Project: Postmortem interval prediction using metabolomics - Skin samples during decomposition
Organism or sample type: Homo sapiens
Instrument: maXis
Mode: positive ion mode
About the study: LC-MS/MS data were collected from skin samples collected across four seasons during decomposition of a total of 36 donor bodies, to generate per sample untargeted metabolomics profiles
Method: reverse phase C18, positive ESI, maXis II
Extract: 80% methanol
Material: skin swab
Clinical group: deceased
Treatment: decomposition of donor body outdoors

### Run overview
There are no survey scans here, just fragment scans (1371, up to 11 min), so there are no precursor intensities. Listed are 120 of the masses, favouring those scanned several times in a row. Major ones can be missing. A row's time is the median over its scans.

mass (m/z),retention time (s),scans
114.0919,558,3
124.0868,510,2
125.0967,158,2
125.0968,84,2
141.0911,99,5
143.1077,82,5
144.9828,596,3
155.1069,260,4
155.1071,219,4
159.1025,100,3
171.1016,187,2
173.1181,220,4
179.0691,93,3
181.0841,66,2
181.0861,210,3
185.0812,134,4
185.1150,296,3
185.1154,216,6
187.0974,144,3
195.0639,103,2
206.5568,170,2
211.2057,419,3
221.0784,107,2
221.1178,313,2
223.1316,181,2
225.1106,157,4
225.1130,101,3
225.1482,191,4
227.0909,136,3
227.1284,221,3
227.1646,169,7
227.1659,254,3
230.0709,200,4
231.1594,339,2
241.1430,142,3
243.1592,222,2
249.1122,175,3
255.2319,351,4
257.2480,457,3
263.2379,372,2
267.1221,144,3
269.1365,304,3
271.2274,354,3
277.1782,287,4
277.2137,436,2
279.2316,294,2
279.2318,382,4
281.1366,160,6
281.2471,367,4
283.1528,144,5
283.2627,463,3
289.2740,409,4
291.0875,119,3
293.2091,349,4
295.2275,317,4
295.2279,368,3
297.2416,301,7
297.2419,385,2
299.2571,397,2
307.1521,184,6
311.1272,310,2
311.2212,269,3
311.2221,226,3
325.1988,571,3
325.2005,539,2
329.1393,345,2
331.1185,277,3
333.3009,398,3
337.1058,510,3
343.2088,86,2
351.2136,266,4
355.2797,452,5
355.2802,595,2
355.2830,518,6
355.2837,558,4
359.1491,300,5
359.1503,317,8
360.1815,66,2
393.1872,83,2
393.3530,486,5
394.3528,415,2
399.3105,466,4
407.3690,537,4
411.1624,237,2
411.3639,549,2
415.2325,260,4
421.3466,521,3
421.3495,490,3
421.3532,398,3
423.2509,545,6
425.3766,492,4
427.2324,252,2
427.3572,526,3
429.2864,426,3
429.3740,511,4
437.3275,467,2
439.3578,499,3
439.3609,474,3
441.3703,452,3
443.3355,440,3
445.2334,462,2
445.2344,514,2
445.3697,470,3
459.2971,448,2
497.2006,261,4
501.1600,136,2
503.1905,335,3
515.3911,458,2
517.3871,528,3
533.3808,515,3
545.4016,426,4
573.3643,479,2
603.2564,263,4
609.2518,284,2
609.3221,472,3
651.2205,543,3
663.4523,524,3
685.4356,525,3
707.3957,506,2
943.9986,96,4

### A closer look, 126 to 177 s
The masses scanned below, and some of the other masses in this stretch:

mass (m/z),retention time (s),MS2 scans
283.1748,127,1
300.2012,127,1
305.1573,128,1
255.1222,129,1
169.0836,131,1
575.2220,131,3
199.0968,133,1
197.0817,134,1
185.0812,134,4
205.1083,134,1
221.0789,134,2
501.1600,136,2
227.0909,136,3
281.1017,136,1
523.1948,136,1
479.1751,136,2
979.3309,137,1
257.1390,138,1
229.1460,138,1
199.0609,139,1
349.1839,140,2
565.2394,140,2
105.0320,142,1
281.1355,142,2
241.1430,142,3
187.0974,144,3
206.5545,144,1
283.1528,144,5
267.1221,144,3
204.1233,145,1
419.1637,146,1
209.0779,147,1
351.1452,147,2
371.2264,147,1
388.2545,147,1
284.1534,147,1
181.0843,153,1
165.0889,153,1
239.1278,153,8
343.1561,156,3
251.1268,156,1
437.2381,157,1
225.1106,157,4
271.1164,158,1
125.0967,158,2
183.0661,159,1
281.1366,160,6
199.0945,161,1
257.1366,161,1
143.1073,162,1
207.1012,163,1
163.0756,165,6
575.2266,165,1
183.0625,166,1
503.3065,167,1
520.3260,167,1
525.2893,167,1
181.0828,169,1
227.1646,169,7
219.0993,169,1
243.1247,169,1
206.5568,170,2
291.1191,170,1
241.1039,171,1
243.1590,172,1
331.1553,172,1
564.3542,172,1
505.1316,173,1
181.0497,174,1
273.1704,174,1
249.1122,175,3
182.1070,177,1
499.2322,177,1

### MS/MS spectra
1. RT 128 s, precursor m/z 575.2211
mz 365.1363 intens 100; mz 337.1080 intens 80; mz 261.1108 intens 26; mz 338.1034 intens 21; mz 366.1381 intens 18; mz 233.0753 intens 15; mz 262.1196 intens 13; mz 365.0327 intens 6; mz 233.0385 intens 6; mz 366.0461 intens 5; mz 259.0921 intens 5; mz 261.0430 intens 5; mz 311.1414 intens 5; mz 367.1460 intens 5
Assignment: Ion C31H36NaO9+, likely [M+Na]+ of C31H36O9; structure open.
Assigned peaks: 259.0921 C13H16NaO4+

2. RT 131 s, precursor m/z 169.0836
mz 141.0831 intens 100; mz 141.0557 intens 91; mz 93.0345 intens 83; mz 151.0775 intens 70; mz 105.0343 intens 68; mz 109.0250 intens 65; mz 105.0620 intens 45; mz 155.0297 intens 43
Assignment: Best ion formula, uncertain: C9H13O3+. A better scan would help confirm this.

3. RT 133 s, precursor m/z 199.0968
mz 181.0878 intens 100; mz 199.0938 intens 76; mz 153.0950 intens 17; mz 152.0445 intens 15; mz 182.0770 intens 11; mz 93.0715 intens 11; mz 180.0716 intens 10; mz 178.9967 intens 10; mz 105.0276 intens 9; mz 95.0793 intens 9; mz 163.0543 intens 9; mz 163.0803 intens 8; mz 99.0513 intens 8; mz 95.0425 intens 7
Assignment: Precursor loses H2O to 181.0878. Ranked ion formulas (unconfirmed): C10H15O4+ 0.66. If right, neutral C10H14O4, [M+H]+. Under C10H15O4+: fragments: 181.0878 C10H13O3+, 93.0715 C7H9+.

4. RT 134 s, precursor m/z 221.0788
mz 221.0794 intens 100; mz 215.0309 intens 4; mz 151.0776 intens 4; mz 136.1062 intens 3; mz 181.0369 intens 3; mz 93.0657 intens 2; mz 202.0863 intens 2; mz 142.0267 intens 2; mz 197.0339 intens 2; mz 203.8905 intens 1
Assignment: Best ion formula, uncertain: C10H14NaO4+. Another ion of the same compound would help confirm this.

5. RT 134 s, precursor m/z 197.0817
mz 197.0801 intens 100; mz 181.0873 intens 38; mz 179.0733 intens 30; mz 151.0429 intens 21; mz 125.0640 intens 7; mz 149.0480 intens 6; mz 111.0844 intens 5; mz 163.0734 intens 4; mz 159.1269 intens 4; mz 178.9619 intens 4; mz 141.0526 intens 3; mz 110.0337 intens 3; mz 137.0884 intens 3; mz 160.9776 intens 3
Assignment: The ion is C10H13O4+. A better scan would help confirm this.

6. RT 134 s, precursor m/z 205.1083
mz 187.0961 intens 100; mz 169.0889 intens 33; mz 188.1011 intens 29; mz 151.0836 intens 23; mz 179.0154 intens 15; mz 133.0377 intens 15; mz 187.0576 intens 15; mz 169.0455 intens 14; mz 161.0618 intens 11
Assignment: The ion is C9H17O5+. A better scan would help confirm this.

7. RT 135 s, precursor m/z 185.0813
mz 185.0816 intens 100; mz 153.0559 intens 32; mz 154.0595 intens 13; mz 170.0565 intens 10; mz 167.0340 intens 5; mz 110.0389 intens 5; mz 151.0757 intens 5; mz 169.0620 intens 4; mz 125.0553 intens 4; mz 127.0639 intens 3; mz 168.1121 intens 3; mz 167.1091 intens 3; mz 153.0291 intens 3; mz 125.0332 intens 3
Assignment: Ion C9H13O4+, likely [M+H]+ of C9H12O4; structure open.

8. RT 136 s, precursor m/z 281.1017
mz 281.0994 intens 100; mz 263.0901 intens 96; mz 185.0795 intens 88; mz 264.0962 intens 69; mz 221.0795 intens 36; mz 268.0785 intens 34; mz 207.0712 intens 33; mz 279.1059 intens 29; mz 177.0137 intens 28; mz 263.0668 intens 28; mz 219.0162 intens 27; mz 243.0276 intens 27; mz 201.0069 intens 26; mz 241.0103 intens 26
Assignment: Precursor loses H2O to 263.0901, C2H4O2 to 221.0795.

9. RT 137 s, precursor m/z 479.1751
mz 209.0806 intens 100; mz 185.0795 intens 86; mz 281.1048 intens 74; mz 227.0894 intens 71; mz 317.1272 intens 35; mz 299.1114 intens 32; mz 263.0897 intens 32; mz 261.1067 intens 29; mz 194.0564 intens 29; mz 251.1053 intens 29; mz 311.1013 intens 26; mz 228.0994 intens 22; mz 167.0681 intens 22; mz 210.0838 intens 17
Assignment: [M+H]+ of C20H30O13; a weak lead is Kelampayoside A, COc1cc(OC2OC(COC3OCC(O)(CO)C3O)C(O)C(O)C2O)cc(OC)c1OC or something close to it.
Structure candidates for C20H30O13 [M+H]+, most likely first: Kelampayoside A, COc1cc(OC2OC(COC3OCC(O)(CO)C3O)C(O)C(O)C2O)cc(OC)c1OC, p=10% | COc1cc(OC2OC(COC3OCC(O)C(O)C3O)C(O)C(O)C2O)cc(OC)c1OC, p=7% | not listed, p=83%
Assigned peaks: 299.1114 C14H19O7+ | 281.1048 C14H17O6+ | 263.0897 C14H15O5+ | 251.1053 C17H15O2+ | 227.0894 C11H15O5+ | 209.0806 C11H13O4+ | 185.0795 C9H13O4+

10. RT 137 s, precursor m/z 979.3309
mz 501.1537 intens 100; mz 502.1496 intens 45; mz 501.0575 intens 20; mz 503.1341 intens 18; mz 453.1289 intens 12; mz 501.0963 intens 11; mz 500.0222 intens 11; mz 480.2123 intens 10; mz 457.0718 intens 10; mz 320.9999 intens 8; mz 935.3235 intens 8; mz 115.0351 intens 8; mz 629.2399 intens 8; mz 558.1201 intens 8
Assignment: Appears at about the same time as scan 9, and together they fit one molecule, C20H30O13, as [M+H]+ there and [2M+Na]+ here. [2M+Na]+ of C20H30O13; a weak lead is Kelampayoside A, COc1cc(OC2OC(COC3OCC(O)(CO)C3O)C(O)C(O)C2O)cc(OC)c1OC or something close to it. Another ion of the same compound would help confirm this.
Assigned peaks: 115.0351 C3H8NaO3+

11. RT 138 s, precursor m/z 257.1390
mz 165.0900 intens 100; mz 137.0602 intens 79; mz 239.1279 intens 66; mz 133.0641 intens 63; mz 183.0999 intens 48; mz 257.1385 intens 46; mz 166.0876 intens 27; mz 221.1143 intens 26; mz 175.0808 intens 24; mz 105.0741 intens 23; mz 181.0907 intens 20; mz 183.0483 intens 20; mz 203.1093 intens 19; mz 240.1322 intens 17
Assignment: Best ion formula, uncertain: C13H21O5+.
Assigned peaks: 257.1385 precursor | 239.1279 C13H19O4+ loss of H2O | 183.0999 C10H15O3+ loss of C3H6O2 | 165.0900 C10H13O2+ loss of C3H8O3 | 137.0602 C8H9O2+ | 133.0641 C9H9O+

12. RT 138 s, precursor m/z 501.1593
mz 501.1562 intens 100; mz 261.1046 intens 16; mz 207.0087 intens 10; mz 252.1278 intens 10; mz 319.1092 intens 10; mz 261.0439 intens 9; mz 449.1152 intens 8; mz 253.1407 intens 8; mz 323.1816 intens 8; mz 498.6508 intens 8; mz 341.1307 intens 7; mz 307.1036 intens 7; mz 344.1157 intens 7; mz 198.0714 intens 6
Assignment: Appears at about the same time as scan 9, and together they fit one molecule, C20H30O13, as [M+H]+ there and [M+Na]+ here. So this ion is probably C20H30NaO13+.

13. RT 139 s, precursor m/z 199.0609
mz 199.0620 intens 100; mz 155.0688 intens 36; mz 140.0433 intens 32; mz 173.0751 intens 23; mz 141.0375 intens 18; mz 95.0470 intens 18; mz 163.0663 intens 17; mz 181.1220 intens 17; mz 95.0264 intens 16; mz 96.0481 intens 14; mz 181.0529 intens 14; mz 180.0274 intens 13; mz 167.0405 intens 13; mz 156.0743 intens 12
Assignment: Ion C9H11O5+, likely [M+H]+ of C9H10O5; structure open. Much of the strong signal is not assigned to this ion.

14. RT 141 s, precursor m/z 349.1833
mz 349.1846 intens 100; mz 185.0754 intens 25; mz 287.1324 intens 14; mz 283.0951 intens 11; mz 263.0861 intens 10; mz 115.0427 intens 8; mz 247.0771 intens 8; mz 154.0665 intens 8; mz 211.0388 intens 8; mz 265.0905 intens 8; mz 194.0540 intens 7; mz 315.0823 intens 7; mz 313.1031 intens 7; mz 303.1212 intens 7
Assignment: Best ion formula, uncertain: C14H30NaO8+. Another ion of the same compound would help confirm this.

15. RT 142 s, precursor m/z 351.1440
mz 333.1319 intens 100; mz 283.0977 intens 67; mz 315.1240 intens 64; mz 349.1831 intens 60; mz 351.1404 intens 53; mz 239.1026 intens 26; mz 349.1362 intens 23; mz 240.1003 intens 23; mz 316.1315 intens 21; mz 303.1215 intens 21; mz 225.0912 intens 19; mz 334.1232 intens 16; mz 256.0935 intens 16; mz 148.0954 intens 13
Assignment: Precursor loses H2O to 333.1319, 2 H2O to 315.1240. Fragments with one fitting formula: 148.0954 C6H14NO3+.

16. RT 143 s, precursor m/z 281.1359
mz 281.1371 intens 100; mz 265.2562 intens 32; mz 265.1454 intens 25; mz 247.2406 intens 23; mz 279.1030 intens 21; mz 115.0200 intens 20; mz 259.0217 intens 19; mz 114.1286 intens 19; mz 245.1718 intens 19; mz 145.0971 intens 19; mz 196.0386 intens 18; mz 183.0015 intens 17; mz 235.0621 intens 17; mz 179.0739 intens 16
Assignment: Best ion formula, uncertain: C13H22NaO5+. Another ion of the same compound would help confirm this. Much of the strong signal is not assigned to this ion.

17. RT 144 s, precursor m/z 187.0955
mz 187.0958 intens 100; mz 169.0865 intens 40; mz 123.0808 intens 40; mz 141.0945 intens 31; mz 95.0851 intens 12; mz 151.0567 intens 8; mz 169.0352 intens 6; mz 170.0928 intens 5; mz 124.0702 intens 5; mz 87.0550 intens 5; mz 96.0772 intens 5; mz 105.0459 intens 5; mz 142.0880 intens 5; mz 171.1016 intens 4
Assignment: Ion C9H15O4+, likely [M+H]+ of C9H14O4; structure open. A better scan would help confirm this.
Assigned peaks: 187.0958 precursor | 169.0865 C9H13O3+ loss of H2O | 123.0808 C8H11O+ loss of CH2O2 + H2O | 95.0851 C7H11+ loss of C2H4O4

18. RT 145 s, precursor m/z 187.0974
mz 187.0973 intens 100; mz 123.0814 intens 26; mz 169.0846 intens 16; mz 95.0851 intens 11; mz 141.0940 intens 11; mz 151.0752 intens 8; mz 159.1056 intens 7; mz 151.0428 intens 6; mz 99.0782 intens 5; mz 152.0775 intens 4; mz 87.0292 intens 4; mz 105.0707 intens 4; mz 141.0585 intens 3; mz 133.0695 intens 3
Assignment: The ion is C9H15O4+. A better scan would help confirm this.

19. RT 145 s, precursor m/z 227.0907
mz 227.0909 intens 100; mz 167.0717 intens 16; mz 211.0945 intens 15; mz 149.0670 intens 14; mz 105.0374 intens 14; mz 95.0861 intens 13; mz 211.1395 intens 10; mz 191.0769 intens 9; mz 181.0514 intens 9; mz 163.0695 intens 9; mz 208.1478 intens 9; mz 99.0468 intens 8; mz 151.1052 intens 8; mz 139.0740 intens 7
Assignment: Best ion formula, uncertain: C11H15O5+.

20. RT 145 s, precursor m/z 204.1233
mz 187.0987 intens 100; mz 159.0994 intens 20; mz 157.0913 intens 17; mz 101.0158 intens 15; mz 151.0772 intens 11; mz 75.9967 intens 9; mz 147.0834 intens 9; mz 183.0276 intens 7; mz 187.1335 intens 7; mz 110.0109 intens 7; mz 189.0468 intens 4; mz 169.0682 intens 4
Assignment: Appears at about the same time as scan 17, and together they fit one molecule, C9H14O4, as [M+H]+ there and [M+NH4]+ here. So this ion is probably C9H18NO4+.

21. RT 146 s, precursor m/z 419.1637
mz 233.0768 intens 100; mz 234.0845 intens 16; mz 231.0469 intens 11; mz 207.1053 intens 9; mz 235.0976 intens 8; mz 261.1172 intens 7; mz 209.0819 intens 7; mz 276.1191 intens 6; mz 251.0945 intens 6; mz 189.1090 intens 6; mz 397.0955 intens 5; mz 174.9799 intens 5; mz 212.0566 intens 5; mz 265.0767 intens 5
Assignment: Ranked ion formulas (unconfirmed): C21H27N2O5S+ 0.14.

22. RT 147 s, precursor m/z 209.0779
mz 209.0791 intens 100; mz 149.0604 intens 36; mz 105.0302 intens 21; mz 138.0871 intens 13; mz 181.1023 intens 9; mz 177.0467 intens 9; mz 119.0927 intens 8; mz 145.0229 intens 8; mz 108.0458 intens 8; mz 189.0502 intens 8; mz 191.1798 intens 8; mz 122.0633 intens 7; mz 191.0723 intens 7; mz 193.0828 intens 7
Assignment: Comes out with scan 17, and the two masses fit one molecule, C9H14O4, as [M+H]+ there and [M+Na]+ here. Without that clue: Best ion formula, uncertain: C11H13O4+. A better scan would help confirm this.

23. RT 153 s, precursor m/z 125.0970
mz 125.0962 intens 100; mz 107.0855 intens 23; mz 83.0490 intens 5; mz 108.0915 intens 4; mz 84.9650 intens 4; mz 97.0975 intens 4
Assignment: Best ion formula, uncertain: C8H13O+.
Assigned peaks: 125.0962 precursor | 107.0855 C8H11+ loss of H2O | 83.0490 C5H7O+ loss of C3H6

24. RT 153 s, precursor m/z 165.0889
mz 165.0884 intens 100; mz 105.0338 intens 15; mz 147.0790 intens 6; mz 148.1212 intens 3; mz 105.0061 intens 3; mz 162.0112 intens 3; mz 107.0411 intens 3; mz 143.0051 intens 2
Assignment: Precursor loses H2O to 147.0790. Ranked ion formulas (unconfirmed): C10H13O2+ 0.75. Under C10H13O2+: fragments: 147.0790 C10H11O+, 105.0338 C7H5O+.

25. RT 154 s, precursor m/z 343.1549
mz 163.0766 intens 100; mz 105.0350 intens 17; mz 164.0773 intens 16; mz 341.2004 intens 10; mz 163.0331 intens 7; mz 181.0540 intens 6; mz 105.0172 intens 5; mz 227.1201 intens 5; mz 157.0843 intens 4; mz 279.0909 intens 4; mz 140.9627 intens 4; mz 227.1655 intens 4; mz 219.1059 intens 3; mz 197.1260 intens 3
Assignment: [M+H]+ of C20H22O5; best candidate, uncertain: Di(propylene glycol) dibenzoate, CC(COCC(C)OC(=O)c1ccccc1)OC(=O)c1ccccc1. A better scan would help confirm this.
Structure candidates for C20H22O5 [M+H]+, most likely first: Di(propylene glycol) dibenzoate, CC(COCC(C)OC(=O)c1ccccc1)OC(=O)c1ccccc1, p=59% | 2-(2-benzoyloxypropoxy)propyl benzoate, CC(COC(=O)c1ccccc1)OCC(C)OC(=O)c1ccccc1, p=4% | not listed, p=37%
Assigned peaks: 163.0766 C10H11O2+ | 105.0350 C7H5O+ | 105.0172 C3H5O4+

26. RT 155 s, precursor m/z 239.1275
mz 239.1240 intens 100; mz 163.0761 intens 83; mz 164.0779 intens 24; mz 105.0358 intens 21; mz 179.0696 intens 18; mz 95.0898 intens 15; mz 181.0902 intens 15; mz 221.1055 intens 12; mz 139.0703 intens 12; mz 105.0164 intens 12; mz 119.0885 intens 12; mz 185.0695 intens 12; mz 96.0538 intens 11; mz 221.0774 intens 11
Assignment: Ranked ion formulas (unconfirmed): C13H19O4+ 0.13.

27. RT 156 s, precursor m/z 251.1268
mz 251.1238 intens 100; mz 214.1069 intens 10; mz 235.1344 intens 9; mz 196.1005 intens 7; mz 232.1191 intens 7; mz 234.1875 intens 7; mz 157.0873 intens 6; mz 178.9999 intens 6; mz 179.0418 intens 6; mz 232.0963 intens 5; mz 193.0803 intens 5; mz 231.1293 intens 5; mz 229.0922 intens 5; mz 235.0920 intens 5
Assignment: Best ion formula, uncertain: C12H20NaO4+. Another ion of the same compound would help confirm this.

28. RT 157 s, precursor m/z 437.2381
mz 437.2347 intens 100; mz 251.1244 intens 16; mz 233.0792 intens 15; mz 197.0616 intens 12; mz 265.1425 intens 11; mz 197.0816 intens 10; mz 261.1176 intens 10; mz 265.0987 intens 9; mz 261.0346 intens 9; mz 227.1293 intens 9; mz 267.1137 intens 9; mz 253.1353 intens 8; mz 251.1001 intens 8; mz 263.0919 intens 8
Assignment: Best ion formula, uncertain: C18H38NaO10+. Another ion of the same compound would help confirm this.

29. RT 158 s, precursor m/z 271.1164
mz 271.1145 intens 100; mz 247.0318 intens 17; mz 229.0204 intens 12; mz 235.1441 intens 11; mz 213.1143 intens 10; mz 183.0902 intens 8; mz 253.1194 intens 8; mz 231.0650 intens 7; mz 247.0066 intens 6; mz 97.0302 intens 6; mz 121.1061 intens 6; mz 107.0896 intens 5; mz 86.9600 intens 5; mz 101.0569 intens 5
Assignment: Best ion formula, uncertain: C11H20NaO6+. Another ion of the same compound would help confirm this.

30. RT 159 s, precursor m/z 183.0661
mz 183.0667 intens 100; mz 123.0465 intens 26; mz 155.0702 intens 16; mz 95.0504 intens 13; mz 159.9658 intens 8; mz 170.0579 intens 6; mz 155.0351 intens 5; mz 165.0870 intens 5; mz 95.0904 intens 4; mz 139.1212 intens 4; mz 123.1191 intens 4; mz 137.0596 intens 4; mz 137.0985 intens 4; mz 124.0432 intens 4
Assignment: Ion C9H11O4+, likely [M+H]+ of C9H10O4; structure open.

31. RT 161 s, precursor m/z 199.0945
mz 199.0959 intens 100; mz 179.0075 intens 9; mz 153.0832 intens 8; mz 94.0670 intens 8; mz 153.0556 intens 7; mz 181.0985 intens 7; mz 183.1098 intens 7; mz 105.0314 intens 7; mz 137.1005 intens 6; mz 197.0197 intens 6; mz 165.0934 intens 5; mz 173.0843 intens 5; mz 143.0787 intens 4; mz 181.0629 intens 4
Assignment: Best ion formula, uncertain: C10H15O4+. A better scan would help confirm this.

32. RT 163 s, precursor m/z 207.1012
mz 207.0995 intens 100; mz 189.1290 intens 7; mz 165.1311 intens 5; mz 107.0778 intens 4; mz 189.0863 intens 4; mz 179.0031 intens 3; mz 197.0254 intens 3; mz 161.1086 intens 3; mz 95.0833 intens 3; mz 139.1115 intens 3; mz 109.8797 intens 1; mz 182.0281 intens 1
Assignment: Best ion formula, uncertain: C12H15O3+. A better scan would help confirm this.

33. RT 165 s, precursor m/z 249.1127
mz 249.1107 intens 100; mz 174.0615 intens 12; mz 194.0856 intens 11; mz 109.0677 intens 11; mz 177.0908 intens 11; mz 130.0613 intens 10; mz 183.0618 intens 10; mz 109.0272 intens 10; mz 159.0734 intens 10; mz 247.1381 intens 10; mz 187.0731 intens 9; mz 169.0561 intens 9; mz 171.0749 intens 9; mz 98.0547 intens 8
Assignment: The ion is C14H17O4+. A better scan would help confirm this.

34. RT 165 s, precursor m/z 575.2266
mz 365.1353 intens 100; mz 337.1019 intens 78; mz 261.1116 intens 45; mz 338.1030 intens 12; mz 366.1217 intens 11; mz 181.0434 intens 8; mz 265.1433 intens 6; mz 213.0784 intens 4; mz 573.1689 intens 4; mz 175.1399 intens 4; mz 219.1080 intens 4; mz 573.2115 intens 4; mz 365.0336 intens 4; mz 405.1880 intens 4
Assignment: Ion C31H36NaO9+, likely [M+Na]+ of C31H36O9; structure open.
Assigned peaks: 337.1019 C18H18NaO5+

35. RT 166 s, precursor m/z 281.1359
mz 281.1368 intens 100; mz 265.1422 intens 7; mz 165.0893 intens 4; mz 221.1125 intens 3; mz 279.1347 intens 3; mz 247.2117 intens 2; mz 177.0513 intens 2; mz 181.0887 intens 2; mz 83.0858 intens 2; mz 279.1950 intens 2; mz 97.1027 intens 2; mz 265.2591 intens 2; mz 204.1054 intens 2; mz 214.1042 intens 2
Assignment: Fragments with one fitting formula: 97.1027 C7H13+, 83.0858 C6H11+.

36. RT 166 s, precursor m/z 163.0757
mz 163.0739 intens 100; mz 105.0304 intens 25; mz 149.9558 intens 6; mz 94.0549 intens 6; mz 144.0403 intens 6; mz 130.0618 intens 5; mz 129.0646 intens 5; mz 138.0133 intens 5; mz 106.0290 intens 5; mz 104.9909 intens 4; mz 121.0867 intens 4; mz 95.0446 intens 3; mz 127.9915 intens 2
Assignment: The ion is C10H11O2+. A better scan would help confirm this.

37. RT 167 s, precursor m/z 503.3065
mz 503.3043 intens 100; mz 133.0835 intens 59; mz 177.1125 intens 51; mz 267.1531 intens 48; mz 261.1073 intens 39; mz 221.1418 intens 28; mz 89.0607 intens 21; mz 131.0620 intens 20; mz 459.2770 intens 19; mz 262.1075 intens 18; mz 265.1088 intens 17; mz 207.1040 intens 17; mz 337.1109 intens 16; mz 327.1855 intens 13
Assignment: The ion is C22H47O12+. A better scan would help confirm this.

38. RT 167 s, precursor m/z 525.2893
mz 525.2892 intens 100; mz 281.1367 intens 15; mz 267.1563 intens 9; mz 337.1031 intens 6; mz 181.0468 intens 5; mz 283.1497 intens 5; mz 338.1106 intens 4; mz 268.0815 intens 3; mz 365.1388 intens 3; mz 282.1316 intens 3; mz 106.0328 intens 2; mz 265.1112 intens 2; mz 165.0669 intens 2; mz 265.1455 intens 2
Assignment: [M+Na]+ of C22H46O12, probably undecaethylene glycol, OCCOCCOCCOCCOCCOCCOCCOCCOCCOCCOCCO. Another ion of the same compound would help confirm this.
Assigned peaks: 525.2892 precursor | 365.1388 C13H26NaO10+ | 265.1455 C15H21O4+

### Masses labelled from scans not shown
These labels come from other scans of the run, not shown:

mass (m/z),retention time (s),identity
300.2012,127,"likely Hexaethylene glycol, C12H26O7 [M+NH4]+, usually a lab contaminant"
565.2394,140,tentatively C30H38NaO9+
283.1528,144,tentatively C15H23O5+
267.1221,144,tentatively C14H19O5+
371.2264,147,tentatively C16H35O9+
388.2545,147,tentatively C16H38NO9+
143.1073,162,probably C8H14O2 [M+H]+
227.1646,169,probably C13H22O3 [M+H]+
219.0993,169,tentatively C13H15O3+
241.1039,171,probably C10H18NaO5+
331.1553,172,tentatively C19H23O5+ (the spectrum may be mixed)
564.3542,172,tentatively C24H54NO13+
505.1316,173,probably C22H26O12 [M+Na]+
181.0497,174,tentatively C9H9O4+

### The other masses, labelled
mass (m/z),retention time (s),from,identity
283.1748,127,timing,"probably [M+H]+ of the molecule that gives 300.2012 (likely Hexaethylene glycol), usually a lab contaminant"
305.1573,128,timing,"probably [M+Na]+ of the molecule that gives 300.2012 (likely Hexaethylene glycol), usually a lab contaminant"
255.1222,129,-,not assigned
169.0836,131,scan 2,tentatively C9H13O3+
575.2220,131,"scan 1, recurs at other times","probably C31H36O9 [M+Na]+ (perhaps background, or a peak's tail)"
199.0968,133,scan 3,not assigned
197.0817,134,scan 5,probably C10H13O4+
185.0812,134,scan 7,probably C9H12O4 [M+H]+
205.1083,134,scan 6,probably C9H17O5+
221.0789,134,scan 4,tentatively C10H14NaO4+
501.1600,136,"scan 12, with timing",probably [M+Na]+ of the molecule that gives 479.1751 (tentatively Kelampayoside A or an isomer)
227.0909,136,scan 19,tentatively C11H15O5+
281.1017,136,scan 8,not assigned
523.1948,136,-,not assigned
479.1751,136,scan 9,"tentatively Kelampayoside A or an isomer, C20H30O13 [M+H]+"
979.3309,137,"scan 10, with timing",probably [2M+Na]+ of the molecule that gives 479.1751 (tentatively Kelampayoside A or an isomer)
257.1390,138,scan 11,tentatively C13H21O5+
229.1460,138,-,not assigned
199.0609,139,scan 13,probably C9H10O5 [M+H]+ (the spectrum may be mixed)
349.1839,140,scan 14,tentatively C14H30NaO8+
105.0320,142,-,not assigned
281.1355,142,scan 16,tentatively C13H22NaO5+ (the spectrum may be mixed)
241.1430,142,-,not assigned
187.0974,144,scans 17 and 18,probably C9H14O4 [M+H]+
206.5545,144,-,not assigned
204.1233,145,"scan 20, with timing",probably [M+NH4]+ of the molecule that gives 187.0974 (C9H14O4)
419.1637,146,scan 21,not assigned
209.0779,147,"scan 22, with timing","tentatively C11H13O4+, though it may just be [M+Na]+ of the molecule that gives 187.0974 (C9H14O4)"
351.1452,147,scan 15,not assigned
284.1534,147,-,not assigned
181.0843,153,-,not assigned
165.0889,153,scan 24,not assigned
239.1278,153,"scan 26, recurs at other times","not assigned (perhaps background, or a peak's tail)"
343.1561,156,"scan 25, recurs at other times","tentatively Di(propylene glycol) dibenzoate, C20H22O5 [M+H]+, usually a lab contaminant (perhaps background, or a peak's tail)"
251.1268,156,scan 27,tentatively C12H20NaO4+
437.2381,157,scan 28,tentatively C18H38NaO10+
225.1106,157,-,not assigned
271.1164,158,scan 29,tentatively C11H20NaO6+
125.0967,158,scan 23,tentatively C8H13O+
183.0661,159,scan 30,probably C9H10O4 [M+H]+
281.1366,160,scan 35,not assigned
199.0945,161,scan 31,tentatively C10H15O4+
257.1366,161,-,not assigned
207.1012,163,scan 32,tentatively C12H15O3+
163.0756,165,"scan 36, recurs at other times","probably C10H11O2+ (perhaps background, or a peak's tail)"
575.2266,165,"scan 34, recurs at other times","probably C31H36O9 [M+Na]+ (perhaps background, or a peak's tail)"
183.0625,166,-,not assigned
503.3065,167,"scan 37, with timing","probably [M+H]+ of the molecule that gives 525.2893 (likely undecaethylene glycol), usually a lab contaminant"
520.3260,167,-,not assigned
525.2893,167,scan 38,"likely undecaethylene glycol, C22H46O12 [M+Na]+, usually a lab contaminant"
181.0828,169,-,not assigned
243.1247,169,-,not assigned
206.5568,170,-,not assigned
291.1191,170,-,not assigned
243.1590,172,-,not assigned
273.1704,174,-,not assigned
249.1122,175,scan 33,probably C14H17O4+
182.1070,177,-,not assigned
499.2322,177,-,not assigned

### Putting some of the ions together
- At 127 s, 3 masses probably come from one molecule, likely Hexaethylene glycol (C12H26O7), usually a lab contaminant: 300.2012 [M+NH4]+, 283.1748 [M+H]+ and 305.1573 [M+Na]+.
- At 136 s, 3 masses probably come from one molecule, tentatively Kelampayoside A or an isomer (C20H30O13): 479.1751 [M+H]+, 501.1600 [M+Na]+ and 979.3309 [2M+Na]+.
- At 144 s, 2 masses probably come from one molecule, C9H14O4: 187.0974 [M+H]+ and 204.1233 [M+NH4]+.
- At 167 s, 2 masses probably come from one molecule, likely undecaethylene glycol (C22H46O12), usually a lab contaminant: 525.2893 [M+Na]+ and 503.3065 [M+H]+.